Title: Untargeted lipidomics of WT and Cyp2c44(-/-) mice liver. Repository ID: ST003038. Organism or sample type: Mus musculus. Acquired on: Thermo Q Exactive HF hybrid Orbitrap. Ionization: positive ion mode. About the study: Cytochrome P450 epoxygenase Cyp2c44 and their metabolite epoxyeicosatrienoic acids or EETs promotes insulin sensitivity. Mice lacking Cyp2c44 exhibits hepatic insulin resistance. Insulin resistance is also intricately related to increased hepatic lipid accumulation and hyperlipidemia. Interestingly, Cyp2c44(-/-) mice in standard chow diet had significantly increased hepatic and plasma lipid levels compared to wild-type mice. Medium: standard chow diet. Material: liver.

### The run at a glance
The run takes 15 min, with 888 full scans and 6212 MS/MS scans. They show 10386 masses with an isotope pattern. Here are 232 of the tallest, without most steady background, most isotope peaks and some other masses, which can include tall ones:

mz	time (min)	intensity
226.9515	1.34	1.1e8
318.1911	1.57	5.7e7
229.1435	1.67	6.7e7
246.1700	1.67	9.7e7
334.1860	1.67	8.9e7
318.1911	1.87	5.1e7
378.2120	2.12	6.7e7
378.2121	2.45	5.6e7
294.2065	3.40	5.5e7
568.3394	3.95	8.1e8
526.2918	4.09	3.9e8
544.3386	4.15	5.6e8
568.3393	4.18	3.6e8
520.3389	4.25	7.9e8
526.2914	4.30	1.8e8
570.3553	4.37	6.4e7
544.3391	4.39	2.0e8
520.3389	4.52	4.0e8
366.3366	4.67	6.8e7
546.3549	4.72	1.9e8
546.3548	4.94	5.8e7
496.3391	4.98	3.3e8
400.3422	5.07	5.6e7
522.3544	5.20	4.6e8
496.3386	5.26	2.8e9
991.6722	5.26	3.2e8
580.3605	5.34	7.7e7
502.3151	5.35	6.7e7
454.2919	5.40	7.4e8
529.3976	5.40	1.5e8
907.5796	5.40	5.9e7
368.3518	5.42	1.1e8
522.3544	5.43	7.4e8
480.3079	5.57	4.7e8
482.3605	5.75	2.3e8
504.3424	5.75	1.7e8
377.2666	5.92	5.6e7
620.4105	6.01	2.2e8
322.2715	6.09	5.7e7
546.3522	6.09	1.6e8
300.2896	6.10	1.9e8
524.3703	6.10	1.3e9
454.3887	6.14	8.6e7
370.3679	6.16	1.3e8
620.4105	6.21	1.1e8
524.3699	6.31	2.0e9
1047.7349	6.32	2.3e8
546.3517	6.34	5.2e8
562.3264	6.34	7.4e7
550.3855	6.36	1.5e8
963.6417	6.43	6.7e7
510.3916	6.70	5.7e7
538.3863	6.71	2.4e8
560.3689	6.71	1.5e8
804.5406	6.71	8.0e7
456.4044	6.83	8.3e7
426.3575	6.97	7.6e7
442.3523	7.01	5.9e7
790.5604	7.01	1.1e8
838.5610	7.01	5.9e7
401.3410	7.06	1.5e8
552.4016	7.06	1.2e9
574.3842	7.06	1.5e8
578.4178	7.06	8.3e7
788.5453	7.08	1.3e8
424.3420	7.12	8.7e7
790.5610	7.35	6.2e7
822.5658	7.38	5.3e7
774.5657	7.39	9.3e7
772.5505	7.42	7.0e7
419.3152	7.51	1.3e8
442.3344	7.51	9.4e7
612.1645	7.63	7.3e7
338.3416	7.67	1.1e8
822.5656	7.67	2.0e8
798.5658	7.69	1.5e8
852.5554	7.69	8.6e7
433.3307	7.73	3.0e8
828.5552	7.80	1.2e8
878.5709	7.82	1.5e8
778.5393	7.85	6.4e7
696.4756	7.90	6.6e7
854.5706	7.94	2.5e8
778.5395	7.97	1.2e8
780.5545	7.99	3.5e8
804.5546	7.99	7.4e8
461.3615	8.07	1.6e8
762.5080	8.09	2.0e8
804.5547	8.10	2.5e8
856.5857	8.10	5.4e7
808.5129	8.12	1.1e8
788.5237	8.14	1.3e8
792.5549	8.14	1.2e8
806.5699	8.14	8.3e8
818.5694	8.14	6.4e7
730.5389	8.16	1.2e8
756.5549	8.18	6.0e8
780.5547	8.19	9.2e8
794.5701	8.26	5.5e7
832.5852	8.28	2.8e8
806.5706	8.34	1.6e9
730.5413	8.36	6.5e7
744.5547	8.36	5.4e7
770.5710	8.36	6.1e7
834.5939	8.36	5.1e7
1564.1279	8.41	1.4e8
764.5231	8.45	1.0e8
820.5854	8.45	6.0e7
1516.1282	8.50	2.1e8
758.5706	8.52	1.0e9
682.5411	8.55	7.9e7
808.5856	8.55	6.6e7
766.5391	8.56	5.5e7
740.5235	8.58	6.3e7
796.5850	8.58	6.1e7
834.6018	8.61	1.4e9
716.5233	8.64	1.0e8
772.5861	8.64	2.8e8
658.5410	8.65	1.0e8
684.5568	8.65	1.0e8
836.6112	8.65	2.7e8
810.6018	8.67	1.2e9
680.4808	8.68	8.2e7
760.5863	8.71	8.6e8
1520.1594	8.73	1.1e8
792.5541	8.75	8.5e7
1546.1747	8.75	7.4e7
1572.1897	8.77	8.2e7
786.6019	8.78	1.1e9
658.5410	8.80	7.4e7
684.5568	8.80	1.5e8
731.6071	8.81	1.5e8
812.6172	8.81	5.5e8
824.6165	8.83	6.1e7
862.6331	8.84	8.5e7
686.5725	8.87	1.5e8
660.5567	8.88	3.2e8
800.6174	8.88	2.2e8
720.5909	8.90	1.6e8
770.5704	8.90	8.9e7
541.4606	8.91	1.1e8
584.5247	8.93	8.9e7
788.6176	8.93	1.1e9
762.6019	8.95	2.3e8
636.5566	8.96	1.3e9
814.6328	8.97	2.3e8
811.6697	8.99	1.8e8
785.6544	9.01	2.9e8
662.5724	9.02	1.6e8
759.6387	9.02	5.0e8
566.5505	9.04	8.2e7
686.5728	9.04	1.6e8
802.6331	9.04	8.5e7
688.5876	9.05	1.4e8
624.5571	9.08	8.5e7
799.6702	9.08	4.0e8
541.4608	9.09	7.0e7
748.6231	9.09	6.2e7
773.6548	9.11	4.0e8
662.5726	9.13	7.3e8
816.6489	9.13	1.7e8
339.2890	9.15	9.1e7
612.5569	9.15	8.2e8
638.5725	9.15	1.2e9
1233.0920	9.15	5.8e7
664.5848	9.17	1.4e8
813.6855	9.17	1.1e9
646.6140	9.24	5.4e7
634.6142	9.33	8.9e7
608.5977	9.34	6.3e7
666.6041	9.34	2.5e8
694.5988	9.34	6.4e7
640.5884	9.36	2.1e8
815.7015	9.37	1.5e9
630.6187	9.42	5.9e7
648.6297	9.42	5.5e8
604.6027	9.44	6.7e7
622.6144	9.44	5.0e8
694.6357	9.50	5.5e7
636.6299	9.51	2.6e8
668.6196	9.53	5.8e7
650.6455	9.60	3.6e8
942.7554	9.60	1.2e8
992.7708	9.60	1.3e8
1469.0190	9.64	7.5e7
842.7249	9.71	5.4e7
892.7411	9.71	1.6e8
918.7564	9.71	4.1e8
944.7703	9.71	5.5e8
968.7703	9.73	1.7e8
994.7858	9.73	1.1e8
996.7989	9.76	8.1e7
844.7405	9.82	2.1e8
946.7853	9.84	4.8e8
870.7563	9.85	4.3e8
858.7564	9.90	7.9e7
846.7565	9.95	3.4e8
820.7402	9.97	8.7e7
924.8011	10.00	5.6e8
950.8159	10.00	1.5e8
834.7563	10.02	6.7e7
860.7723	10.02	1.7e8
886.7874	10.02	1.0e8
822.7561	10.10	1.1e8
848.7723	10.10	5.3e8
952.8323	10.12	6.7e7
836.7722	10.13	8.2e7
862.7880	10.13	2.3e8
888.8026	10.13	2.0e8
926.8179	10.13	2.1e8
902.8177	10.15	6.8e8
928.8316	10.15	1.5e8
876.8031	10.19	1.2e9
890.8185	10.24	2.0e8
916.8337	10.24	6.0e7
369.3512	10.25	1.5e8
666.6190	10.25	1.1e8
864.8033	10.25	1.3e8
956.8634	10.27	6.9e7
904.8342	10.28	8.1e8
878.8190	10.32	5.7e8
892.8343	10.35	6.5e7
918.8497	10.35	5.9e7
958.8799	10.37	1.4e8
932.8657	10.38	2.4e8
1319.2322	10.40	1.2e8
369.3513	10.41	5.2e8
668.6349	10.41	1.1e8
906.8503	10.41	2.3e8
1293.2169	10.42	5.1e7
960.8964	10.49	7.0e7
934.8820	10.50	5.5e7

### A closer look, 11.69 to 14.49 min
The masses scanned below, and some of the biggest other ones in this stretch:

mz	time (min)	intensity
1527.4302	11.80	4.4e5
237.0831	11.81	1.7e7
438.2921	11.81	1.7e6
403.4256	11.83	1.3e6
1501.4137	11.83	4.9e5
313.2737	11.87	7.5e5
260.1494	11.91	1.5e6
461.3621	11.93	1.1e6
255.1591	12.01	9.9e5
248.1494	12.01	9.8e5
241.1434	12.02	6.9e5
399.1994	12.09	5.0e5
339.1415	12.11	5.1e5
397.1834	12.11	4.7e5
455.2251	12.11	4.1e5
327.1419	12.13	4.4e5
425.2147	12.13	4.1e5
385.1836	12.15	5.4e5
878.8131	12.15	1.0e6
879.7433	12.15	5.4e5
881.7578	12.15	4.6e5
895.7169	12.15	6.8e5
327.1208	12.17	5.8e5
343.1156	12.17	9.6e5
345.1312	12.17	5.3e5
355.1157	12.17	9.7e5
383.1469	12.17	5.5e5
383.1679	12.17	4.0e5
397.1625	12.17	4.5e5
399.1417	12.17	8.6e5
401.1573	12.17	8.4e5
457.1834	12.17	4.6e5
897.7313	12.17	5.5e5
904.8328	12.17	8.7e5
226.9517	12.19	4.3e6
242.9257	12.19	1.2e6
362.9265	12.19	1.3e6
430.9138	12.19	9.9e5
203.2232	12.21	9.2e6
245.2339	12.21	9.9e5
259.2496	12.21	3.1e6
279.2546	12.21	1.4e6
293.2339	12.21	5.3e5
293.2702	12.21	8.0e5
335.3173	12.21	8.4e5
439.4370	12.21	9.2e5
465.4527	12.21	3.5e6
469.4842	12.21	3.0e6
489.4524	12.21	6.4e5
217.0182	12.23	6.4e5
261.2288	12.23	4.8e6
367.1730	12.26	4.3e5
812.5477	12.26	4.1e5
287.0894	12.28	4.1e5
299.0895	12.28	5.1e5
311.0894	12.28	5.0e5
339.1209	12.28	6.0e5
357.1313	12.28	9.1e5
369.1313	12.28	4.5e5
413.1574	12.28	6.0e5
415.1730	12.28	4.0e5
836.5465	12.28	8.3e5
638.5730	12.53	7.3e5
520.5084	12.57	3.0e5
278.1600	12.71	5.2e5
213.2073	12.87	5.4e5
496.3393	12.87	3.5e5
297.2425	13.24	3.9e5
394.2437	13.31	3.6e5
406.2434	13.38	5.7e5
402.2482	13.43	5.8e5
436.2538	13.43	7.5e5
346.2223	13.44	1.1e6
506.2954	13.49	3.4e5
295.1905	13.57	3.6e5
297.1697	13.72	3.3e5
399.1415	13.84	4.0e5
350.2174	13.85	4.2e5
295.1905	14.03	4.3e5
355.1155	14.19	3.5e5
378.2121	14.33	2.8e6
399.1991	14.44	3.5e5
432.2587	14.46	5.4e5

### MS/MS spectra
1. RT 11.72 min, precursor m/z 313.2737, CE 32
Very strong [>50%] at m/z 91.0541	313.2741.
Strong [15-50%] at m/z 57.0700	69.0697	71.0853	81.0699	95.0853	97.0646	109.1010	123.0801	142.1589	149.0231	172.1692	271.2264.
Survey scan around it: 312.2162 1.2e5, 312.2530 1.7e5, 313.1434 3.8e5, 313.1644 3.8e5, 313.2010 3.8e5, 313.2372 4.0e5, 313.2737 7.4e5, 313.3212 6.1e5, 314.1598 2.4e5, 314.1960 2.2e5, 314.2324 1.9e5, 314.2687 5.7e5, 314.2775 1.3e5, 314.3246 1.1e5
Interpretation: Assigned ions: 109.1010 C8H13+, 95.0853 C7H11+, 91.0541 C7H7+, 57.0700 C4H9+. Composition C19H37O3+; not identified further. Possibly formed in the source. Confidence 1.00.

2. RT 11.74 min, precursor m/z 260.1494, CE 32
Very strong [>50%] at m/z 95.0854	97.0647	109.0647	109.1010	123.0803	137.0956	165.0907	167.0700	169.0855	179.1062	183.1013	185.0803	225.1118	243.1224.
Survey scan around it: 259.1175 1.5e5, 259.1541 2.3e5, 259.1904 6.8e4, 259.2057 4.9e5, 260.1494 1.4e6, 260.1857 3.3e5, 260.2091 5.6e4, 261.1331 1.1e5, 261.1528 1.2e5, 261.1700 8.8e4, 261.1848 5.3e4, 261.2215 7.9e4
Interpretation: Composition C12H22NO5+; not identified further. Confidence 1.00.

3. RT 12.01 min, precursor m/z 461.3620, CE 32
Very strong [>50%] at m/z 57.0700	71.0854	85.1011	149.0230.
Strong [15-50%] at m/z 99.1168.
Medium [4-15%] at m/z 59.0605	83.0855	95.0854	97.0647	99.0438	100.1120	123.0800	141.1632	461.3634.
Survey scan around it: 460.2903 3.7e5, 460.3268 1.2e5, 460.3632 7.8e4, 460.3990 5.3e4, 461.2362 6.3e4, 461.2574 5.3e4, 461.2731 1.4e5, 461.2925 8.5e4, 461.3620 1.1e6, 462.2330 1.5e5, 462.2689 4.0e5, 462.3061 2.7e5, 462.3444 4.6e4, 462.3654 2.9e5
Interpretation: Tentatively CC(C)CCCCCCCCOC(=O)c1ccccc1C(=O)OCCCCCCCC(C)C or a related isomer (C29H48O4, [M+H]+). Confidence 0.51.
Candidates for C29H48O4 [M+H]+, with the chance of each:
  CC(C)CCCCCCCCOC(=O)c1ccccc1C(=O)OCCCCCCCC(C)C 0.09
  1-O-decyl 2-O-undecyl benzene-1,2-dicarboxylate, CCCCCCCCCCCOC(=O)c1ccccc1C(=O)OCCCCCCCCCC 0.08
  CC(C)CCCCCCCCCCOC(=O)c1ccccc1C(=O)OCCCCCC(C)C 0.05
  1-O-decyl 2-O-(9-methyldecyl) benzene-1,2-dicarboxylate, CCCCCCCCCCOC(=O)c1ccccc1C(=O)OCCCCCCCCC(C)C 0.04
  2-O-(8-methylnonyl) 1-O-undecyl benzene-1,2-dicarboxylate, CCCCCCCCCCCOC(=O)c1ccccc1C(=O)OCCCCCCCC(C)C 0.03
  something else 0.71

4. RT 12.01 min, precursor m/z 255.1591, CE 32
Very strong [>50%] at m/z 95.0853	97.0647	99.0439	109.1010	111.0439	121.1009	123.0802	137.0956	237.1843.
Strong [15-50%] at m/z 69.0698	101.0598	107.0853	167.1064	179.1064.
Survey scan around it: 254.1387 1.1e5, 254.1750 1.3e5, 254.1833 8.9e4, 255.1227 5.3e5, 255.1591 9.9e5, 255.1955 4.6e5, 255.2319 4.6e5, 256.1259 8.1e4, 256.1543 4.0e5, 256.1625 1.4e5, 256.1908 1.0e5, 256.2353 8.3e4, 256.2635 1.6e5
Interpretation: Precursor loses C6H10O4 to 109.1010. Assigned ions: 97.0647 C6H9O+, 95.0853 C7H11+. C14H23O4+; most likely C14H22O4 as [M+H]+. No structure assigned. Confidence 0.77. The spectrum may be mixed.

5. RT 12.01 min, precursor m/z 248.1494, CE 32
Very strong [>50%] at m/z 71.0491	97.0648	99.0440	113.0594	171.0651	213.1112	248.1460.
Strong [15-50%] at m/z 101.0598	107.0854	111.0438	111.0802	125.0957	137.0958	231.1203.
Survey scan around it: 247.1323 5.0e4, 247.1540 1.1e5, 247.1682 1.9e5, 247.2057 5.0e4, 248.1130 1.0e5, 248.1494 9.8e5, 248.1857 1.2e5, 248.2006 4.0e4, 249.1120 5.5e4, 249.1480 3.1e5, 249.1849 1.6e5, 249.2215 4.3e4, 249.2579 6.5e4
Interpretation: Precursor loses H2O + NH3 to 213.1112. Formula: undetermined. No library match.

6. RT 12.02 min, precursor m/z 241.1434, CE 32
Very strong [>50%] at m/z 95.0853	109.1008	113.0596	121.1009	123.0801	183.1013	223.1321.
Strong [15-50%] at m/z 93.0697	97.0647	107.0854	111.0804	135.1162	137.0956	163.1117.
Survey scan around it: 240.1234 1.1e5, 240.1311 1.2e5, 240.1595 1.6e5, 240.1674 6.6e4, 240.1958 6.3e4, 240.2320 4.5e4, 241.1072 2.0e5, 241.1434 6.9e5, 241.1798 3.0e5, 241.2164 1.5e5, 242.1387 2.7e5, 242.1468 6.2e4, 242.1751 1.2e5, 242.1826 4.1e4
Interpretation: Precursor loses H2O to 223.1321, C5H8O4 to 109.1008, C6H10O4 to 95.0853. Assigned ions: 183.1013 C10H15O3+, 113.0596 C6H9O2+, 109.1008 C8H13+, 95.0853 C7H11+. C13H21O4+; most likely C13H20O4 as [M+H]+. No structure assigned. Confidence 0.79. The spectrum may be mixed.

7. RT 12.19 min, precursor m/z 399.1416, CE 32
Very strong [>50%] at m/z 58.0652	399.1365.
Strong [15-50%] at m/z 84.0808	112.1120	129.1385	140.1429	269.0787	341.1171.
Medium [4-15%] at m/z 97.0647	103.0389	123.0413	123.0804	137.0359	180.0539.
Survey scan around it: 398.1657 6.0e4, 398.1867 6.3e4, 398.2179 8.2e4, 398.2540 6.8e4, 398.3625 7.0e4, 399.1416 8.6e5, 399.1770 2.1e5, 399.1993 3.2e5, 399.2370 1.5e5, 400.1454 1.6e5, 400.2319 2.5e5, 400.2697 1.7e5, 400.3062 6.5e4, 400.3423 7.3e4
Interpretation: Low-mass fragments fit 140.1429 C9H18N+, 129.1385 C7H17N2+, 112.1120 C7H14N+, 84.0808 C5H10N+, 58.0652 C3H8N+. Formula: undetermined. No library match. The spectrum may be mixed.

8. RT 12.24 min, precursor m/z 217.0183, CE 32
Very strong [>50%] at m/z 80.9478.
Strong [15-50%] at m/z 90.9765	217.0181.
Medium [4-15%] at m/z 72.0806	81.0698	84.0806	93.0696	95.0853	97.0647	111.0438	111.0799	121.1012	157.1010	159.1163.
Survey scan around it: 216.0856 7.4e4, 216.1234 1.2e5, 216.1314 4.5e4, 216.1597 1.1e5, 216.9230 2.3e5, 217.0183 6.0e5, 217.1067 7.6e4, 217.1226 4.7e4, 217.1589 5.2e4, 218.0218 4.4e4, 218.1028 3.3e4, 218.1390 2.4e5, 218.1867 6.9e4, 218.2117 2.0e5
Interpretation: Formula: undetermined. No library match.

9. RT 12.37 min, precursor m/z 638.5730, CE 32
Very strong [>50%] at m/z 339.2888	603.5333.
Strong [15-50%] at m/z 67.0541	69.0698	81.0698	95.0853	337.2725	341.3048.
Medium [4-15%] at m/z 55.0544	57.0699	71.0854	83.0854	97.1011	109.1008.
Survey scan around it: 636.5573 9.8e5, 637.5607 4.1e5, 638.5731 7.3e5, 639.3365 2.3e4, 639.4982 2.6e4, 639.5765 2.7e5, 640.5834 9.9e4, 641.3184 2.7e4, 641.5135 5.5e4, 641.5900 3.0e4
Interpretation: Fragments: 603.5333 C39H71O4+, 339.2888 C21H39O3+. DG 36:2, C39H72O5, [M+NH4]+; diacylglycerol by its class-specific fragments. Only the total of carbons and double bonds is known.

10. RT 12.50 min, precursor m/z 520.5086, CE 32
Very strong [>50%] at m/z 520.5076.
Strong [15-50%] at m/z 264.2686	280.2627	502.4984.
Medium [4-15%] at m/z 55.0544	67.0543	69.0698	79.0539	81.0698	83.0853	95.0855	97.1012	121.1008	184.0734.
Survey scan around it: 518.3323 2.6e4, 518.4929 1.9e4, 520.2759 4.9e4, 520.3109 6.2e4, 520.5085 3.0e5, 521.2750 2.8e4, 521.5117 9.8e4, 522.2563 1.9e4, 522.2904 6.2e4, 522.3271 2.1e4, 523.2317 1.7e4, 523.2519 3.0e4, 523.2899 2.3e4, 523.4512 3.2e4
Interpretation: Assigned ions: 502.4984 C34H64NO+, 280.2627 C18H34NO+, 264.2686 C18H34N+, 67.0543 C5H7+. Level 3: Cer 18:1;O2/16:0 | C34H67NO3 | [M+H-H2O]+. Double-bond positions are not determined.

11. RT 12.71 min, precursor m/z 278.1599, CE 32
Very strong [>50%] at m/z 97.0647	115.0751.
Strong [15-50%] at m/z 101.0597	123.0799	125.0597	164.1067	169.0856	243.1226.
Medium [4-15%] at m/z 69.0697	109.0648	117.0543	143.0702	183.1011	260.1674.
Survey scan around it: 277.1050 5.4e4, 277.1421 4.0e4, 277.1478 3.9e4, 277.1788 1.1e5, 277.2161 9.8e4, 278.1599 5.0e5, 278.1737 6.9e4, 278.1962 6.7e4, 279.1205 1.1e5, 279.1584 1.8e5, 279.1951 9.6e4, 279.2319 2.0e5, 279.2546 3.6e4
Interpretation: Peaks explained: 125.0597 C7H9O2+, 115.0751 C6H11O2+, 97.0647 C6H9O+. C12H24NO6+; most likely C12H20O6 as [M+NH4]+. No structure assigned. Confidence 0.91.

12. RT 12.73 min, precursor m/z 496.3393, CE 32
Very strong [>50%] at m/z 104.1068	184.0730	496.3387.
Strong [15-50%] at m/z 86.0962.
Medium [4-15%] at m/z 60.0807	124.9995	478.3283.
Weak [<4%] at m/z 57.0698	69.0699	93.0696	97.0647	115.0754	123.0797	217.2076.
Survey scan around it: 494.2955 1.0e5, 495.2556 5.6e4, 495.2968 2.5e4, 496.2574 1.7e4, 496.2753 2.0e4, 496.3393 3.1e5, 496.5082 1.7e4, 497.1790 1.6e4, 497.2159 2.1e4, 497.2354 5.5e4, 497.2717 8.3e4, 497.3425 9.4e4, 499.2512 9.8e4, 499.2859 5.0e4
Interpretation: LPC 16:0, C24H50NO7P, [M+H]+; lysophosphatidylcholine by its class-specific fragments. Branching and the place of the chain on the backbone are not determined.

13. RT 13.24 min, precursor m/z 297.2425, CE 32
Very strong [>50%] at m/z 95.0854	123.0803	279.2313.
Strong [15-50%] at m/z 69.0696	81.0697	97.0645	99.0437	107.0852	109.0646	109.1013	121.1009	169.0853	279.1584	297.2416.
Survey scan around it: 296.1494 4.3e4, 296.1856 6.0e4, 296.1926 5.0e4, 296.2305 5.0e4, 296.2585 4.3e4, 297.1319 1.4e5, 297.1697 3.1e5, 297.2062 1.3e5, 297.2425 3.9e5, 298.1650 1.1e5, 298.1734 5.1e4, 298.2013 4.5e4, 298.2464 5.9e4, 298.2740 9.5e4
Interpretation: Precursor loses H2O to 279.2313. Tentatively the lipid FA 18:2;O (C18H32O3, [M+H]+). Confidence 0.55. The spectrum may be mixed.

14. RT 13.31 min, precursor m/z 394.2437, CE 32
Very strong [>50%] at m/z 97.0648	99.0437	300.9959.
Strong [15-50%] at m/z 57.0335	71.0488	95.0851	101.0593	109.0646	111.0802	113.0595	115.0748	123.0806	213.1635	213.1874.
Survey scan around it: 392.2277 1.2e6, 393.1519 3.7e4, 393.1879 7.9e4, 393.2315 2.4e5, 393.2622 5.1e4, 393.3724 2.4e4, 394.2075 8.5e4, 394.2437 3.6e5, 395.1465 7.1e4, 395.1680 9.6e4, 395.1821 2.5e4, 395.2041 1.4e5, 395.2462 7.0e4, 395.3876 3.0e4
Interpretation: Low-mass fragments fit 95.0851 C7H11+, 57.0335 C3H5O+. Formula: undetermined. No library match.

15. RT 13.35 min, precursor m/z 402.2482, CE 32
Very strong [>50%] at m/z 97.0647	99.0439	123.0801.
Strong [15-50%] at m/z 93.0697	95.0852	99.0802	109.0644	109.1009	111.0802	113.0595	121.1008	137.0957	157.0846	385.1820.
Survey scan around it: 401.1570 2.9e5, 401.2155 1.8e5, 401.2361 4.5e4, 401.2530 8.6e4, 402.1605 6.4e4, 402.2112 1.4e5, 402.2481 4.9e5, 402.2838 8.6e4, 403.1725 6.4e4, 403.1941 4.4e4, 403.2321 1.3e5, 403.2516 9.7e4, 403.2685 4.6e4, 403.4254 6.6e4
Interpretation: Assigned product ions: 113.0595 C6H9O2+, 99.0439 C5H7O2+, 97.0647 C6H9O+, 95.0852 C7H11+. Tentative composition C20H36NO7+. Confidence 0.68.

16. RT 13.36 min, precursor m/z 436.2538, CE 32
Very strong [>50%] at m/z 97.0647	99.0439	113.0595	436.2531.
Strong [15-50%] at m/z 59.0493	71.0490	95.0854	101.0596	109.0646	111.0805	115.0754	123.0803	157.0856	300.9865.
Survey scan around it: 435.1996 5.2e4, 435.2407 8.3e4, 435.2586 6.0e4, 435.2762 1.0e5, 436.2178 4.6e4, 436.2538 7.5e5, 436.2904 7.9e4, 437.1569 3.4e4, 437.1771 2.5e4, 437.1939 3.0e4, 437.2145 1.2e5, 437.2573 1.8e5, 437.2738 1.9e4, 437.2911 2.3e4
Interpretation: C20H38NO9+; most likely C20H34O9 as [M+NH4]+. No structure assigned. Confidence 0.82.

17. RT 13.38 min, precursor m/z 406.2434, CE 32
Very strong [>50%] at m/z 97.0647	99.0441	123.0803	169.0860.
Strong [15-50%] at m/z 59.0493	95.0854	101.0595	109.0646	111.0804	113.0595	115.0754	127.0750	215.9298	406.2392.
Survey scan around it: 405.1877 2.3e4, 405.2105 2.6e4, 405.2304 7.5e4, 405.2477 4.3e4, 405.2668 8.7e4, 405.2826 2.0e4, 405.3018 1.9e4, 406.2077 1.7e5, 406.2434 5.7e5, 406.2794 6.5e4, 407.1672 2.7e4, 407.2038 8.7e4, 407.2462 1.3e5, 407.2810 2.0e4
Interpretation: Peaks explained: 169.0860 C9H13O3+, 109.0646 C7H9O+, 99.0441 C5H7O2+, 97.0647 C6H9O+. C19H36NO8+; most likely C19H32O8 as [M+NH4]+. No structure assigned. Confidence 0.88.

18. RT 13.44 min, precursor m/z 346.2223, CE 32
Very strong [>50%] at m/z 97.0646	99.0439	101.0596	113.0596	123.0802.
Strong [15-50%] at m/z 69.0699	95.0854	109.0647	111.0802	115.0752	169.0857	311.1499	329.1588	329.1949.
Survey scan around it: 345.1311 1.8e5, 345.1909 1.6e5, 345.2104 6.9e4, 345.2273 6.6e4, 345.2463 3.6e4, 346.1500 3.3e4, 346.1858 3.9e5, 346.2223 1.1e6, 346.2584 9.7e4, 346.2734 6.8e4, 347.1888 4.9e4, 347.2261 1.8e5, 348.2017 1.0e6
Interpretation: Precursor loses NH3 to 329.1949. C17H32NO6+; most likely C17H28O6 as [M+NH4]+. No structure assigned. Confidence 0.86.

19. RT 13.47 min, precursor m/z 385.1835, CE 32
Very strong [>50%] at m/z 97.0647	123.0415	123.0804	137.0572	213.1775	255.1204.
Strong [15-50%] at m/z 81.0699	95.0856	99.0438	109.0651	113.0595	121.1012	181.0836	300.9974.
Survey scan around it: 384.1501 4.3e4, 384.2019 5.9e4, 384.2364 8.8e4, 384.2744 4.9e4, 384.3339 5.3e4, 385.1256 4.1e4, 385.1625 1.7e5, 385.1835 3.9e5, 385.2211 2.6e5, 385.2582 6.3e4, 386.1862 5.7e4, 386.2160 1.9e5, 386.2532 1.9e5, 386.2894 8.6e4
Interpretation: Tentative composition C17H30NaO8+. Confidence 0.59. The spectrum may be mixed.

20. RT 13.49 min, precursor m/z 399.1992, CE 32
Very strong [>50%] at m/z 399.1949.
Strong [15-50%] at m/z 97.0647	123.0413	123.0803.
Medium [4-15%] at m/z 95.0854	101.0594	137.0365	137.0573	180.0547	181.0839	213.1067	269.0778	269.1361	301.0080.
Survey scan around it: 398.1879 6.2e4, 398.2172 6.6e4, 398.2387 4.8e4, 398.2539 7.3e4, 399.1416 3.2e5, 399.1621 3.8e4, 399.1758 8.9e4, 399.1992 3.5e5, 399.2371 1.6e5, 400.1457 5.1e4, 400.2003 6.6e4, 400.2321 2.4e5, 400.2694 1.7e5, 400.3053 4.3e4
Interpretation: Low-mass fragments fit 95.0854 C7H11+. Formula: undetermined. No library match. The spectrum may be mixed.

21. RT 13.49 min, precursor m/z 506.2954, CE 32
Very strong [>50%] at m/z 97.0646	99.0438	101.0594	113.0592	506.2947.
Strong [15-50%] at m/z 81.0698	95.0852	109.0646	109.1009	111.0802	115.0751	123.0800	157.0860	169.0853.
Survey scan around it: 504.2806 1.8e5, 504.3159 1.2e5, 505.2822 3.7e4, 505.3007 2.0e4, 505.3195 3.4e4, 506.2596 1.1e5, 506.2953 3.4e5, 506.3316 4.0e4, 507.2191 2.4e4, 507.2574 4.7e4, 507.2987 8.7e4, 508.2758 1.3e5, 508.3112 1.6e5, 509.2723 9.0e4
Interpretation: Formula candidates: C24H44NO10+, score 0.55. Under C24H44NO10+: assigned ions: 115.0751 C6H11O2+, 113.0592 C6H9O2+, 101.0594 C5H9O2+, 99.0438 C5H7O2+, 97.0646 C6H9O+, 95.0852 C7H11+. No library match.

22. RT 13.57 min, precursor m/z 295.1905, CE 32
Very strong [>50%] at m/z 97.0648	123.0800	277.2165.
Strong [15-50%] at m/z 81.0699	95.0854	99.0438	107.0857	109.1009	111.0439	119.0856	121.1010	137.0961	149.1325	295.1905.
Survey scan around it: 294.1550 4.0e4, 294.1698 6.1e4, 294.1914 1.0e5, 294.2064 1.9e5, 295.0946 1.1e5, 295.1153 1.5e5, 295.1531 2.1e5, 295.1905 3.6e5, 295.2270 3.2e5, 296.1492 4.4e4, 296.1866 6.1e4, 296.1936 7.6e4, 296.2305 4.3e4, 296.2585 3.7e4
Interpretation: Composition C17H27O4+; not identified further. Confidence 1.00.

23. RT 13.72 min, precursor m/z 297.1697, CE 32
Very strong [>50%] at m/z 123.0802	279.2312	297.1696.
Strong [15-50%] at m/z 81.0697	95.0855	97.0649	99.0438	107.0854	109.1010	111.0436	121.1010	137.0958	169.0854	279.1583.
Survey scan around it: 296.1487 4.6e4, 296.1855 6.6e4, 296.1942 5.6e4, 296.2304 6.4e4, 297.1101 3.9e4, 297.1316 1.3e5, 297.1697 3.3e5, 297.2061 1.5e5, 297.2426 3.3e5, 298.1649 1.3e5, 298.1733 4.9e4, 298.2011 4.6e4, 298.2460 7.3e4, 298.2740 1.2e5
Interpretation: Tentative composition C16H25O5+. Confidence 0.81. The spectrum may be mixed.

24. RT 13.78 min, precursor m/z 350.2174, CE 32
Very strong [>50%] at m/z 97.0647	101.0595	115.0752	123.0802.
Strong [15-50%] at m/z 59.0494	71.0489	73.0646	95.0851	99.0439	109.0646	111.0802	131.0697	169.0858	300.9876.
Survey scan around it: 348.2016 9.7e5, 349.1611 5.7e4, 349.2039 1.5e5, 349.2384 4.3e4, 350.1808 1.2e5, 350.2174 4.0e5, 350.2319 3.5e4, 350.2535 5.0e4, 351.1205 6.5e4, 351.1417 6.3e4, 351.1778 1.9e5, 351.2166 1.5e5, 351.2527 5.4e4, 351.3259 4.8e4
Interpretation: Fragment formulas: 115.0752 C6H11O2+, 101.0595 C5H9O2+, 99.0439 C5H7O2+, 97.0647 C6H9O+. C16H32NO7+; most likely C16H28O7 as [M+NH4]+. No structure assigned. Confidence 0.95.
Candidates for C16H28O7 [M+NH4]+, with the chance of each:
  C=CC(OCOC)C(O)C1OC(C)(C)OC1C1COC(C)(C)O1 0.04
  CC(C)(O)CC1(O)C(C2COC(C)(C)O2)OC2OC(C)(C)OC21 0.03
  COCOC1CCOC1C1OC(C)(C)OC1C1COC(C)(C)O1 0.03
  something else 0.90

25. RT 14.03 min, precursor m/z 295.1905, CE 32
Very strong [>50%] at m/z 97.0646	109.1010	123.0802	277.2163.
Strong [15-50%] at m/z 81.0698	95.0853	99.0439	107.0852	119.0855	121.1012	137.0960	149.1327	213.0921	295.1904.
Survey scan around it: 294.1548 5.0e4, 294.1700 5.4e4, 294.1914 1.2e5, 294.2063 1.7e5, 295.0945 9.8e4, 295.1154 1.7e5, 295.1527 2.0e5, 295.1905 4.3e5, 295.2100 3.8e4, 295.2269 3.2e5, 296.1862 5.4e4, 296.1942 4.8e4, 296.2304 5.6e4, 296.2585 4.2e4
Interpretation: Precursor loses C6H10O4 to 149.1327. Assigned ions: 109.1010 C8H13+, 99.0439 C5H7O2+, 97.0646 C6H9O+, 95.0853 C7H11+. C17H27O4+; most likely C17H26O4 as [M+H]+. No structure assigned. Confidence 0.70. The spectrum may be mixed.

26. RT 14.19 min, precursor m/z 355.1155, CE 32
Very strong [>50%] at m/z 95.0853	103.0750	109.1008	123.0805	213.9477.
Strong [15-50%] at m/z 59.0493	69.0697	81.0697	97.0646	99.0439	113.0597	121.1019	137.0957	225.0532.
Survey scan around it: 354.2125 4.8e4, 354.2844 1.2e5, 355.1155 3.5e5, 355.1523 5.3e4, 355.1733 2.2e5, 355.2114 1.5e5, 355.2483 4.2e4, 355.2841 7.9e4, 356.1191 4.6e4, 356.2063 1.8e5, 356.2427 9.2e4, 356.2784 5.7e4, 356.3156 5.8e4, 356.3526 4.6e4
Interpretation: Low-mass fragments fit 109.1008 C8H13+, 95.0853 C7H11+, 81.0697 C6H9+, 69.0697 C5H9+, 59.0493 C3H7O+. Formula candidates: C13H24O9P+, score 0.56; C20H19O6+, score 0.18. Top candidate: [M+H]+ of C13H23O9P. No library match. The spectrum may be mixed.

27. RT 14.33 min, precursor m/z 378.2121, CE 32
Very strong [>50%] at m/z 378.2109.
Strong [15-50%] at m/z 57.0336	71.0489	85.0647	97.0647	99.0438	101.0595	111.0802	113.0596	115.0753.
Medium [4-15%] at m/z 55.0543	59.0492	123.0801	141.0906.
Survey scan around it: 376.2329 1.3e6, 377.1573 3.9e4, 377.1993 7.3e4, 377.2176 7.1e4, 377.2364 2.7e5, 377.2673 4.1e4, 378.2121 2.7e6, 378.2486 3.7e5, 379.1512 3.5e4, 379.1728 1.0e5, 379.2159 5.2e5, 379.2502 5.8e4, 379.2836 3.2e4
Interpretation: C17H32NO8+; most likely C17H28O8 as [M+NH4]+. No structure assigned. A better scan would help confirm this. Confidence 0.72.
Candidates for C17H28O8 [M+NH4]+, with the chance of each:
  C(OCC(COCC1CO1)(COCC1CO1)COCC1CO1)C1CO1 0.16
  something else 0.84

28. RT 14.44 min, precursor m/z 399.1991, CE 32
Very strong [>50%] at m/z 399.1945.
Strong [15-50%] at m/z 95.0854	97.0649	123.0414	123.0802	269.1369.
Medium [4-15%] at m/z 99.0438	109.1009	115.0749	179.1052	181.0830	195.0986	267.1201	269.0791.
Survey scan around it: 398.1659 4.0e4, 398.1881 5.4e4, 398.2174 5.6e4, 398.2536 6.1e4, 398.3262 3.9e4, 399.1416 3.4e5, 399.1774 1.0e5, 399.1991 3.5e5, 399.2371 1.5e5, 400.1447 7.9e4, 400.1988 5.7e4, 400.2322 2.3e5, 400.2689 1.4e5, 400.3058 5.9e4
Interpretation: Low-mass fragments fit 109.1009 C8H13+, 95.0854 C7H11+. Formula candidates: C18H32NaO8+, score 0.22. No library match. The spectrum may be mixed.

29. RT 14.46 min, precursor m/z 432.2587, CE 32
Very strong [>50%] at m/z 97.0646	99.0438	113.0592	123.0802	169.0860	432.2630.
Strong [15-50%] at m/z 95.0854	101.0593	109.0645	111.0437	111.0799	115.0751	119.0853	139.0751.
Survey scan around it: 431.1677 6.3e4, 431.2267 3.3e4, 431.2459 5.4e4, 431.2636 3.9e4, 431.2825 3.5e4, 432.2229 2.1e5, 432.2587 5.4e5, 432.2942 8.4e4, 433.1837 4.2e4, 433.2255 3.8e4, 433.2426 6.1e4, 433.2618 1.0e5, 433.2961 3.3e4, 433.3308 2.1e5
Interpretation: Low-mass fragments fit 119.0853 C9H11+, 95.0854 C7H11+. Formula candidates: C21H38NO8+, score 0.63. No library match.

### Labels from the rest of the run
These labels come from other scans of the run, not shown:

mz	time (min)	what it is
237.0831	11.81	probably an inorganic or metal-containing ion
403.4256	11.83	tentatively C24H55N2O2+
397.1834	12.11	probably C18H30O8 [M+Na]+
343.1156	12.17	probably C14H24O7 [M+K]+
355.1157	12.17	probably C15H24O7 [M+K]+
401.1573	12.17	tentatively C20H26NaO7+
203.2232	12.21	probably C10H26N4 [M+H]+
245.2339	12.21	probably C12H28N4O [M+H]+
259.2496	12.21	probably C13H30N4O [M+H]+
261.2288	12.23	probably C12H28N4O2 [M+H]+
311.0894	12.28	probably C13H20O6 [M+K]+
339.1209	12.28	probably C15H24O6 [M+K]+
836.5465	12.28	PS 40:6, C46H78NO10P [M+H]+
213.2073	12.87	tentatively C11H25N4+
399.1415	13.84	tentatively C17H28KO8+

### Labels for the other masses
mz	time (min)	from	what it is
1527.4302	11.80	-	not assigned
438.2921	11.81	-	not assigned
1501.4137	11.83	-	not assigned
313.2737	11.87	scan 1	C19H37O3+
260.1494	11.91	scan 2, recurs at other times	C12H22NO5+ (perhaps background, or a peak's tail)
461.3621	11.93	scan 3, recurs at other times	tentatively CC(C)CCCCCCCCOC(=O)c1ccccc1C(=O)OCCCCCCCC(C)C or an isomer, C29H48O4 [M+H]+, usually a lab contaminant (perhaps background, or a peak's tail)
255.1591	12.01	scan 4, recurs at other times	probably C14H22O4 [M+H]+ (the spectrum may be mixed) (perhaps background, or a peak's tail)
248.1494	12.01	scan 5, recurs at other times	not assigned (perhaps background, or a peak's tail)
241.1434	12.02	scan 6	probably C13H20O4 [M+H]+ (the spectrum may be mixed)
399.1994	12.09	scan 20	not assigned
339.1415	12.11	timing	probably [M+Na]+ of the molecule that gives 355.1157 (C15H24O7)
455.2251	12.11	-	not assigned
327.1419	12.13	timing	probably [M+Na]+ of the molecule that gives 343.1156 (C14H24O7)
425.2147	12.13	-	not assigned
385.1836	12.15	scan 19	tentatively C17H30NaO8+ (the spectrum may be mixed)
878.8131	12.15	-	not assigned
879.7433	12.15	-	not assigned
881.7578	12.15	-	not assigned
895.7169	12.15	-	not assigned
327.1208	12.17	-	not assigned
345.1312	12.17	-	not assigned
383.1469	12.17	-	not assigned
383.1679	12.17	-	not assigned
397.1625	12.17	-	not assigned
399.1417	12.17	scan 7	not assigned
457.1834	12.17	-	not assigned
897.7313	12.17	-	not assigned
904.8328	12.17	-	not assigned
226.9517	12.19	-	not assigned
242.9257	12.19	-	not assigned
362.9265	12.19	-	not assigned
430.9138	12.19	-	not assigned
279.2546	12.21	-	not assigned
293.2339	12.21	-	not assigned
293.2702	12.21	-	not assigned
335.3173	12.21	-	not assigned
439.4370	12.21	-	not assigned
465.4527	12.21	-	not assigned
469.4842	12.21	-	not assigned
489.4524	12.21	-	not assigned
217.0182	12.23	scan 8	not assigned
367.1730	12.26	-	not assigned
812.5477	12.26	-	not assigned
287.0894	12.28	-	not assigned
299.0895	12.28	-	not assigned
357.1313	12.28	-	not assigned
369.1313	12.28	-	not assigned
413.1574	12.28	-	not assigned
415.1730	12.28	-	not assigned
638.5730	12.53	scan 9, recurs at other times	DG 36:2, C39H72O5 [M+NH4]+ (perhaps background, or a peak's tail)
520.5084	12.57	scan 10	Cer 18:1;O2/16:0, C34H67NO3 [M+H-H2O]+
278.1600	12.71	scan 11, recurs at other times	probably C12H20O6 [M+NH4]+ (perhaps background, or a peak's tail)
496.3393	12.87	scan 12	LPC 16:0, C24H50NO7P [M+H]+
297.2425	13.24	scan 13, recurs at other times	tentatively FA 18:2;O, C18H32O3 [M+H]+ (the spectrum may be mixed) (perhaps background, or a peak's tail)
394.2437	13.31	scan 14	not assigned
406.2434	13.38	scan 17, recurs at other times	probably C19H32O8 [M+NH4]+ (perhaps background, or a peak's tail)
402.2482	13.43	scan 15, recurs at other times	tentatively C20H36NO7+ (perhaps background, or a peak's tail)
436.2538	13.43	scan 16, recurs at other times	probably C20H34O9 [M+NH4]+ (perhaps background, or a peak's tail)
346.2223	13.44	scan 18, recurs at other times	probably C17H28O6 [M+NH4]+ (perhaps background, or a peak's tail)
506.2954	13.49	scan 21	not assigned
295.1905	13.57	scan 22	C17H27O4+
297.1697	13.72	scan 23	tentatively C16H25O5+ (the spectrum may be mixed)
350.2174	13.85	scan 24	probably C16H28O7 [M+NH4]+
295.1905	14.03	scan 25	probably C17H26O4 [M+H]+ (the spectrum may be mixed)
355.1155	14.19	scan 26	not assigned
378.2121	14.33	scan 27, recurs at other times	probably C17H28O8 [M+NH4]+ (perhaps background, or a peak's tail)
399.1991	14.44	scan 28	not assigned
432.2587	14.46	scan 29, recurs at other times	not assigned (perhaps background, or a peak's tail)

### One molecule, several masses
- At 12.17 min, 2 masses probably come from one molecule, C15H24O7: 355.1157 [M+K]+ and 339.1415 [M+Na]+.
- At 12.17 min, 2 masses probably come from one molecule, C14H24O7: 343.1156 [M+K]+ and 327.1419 [M+Na]+.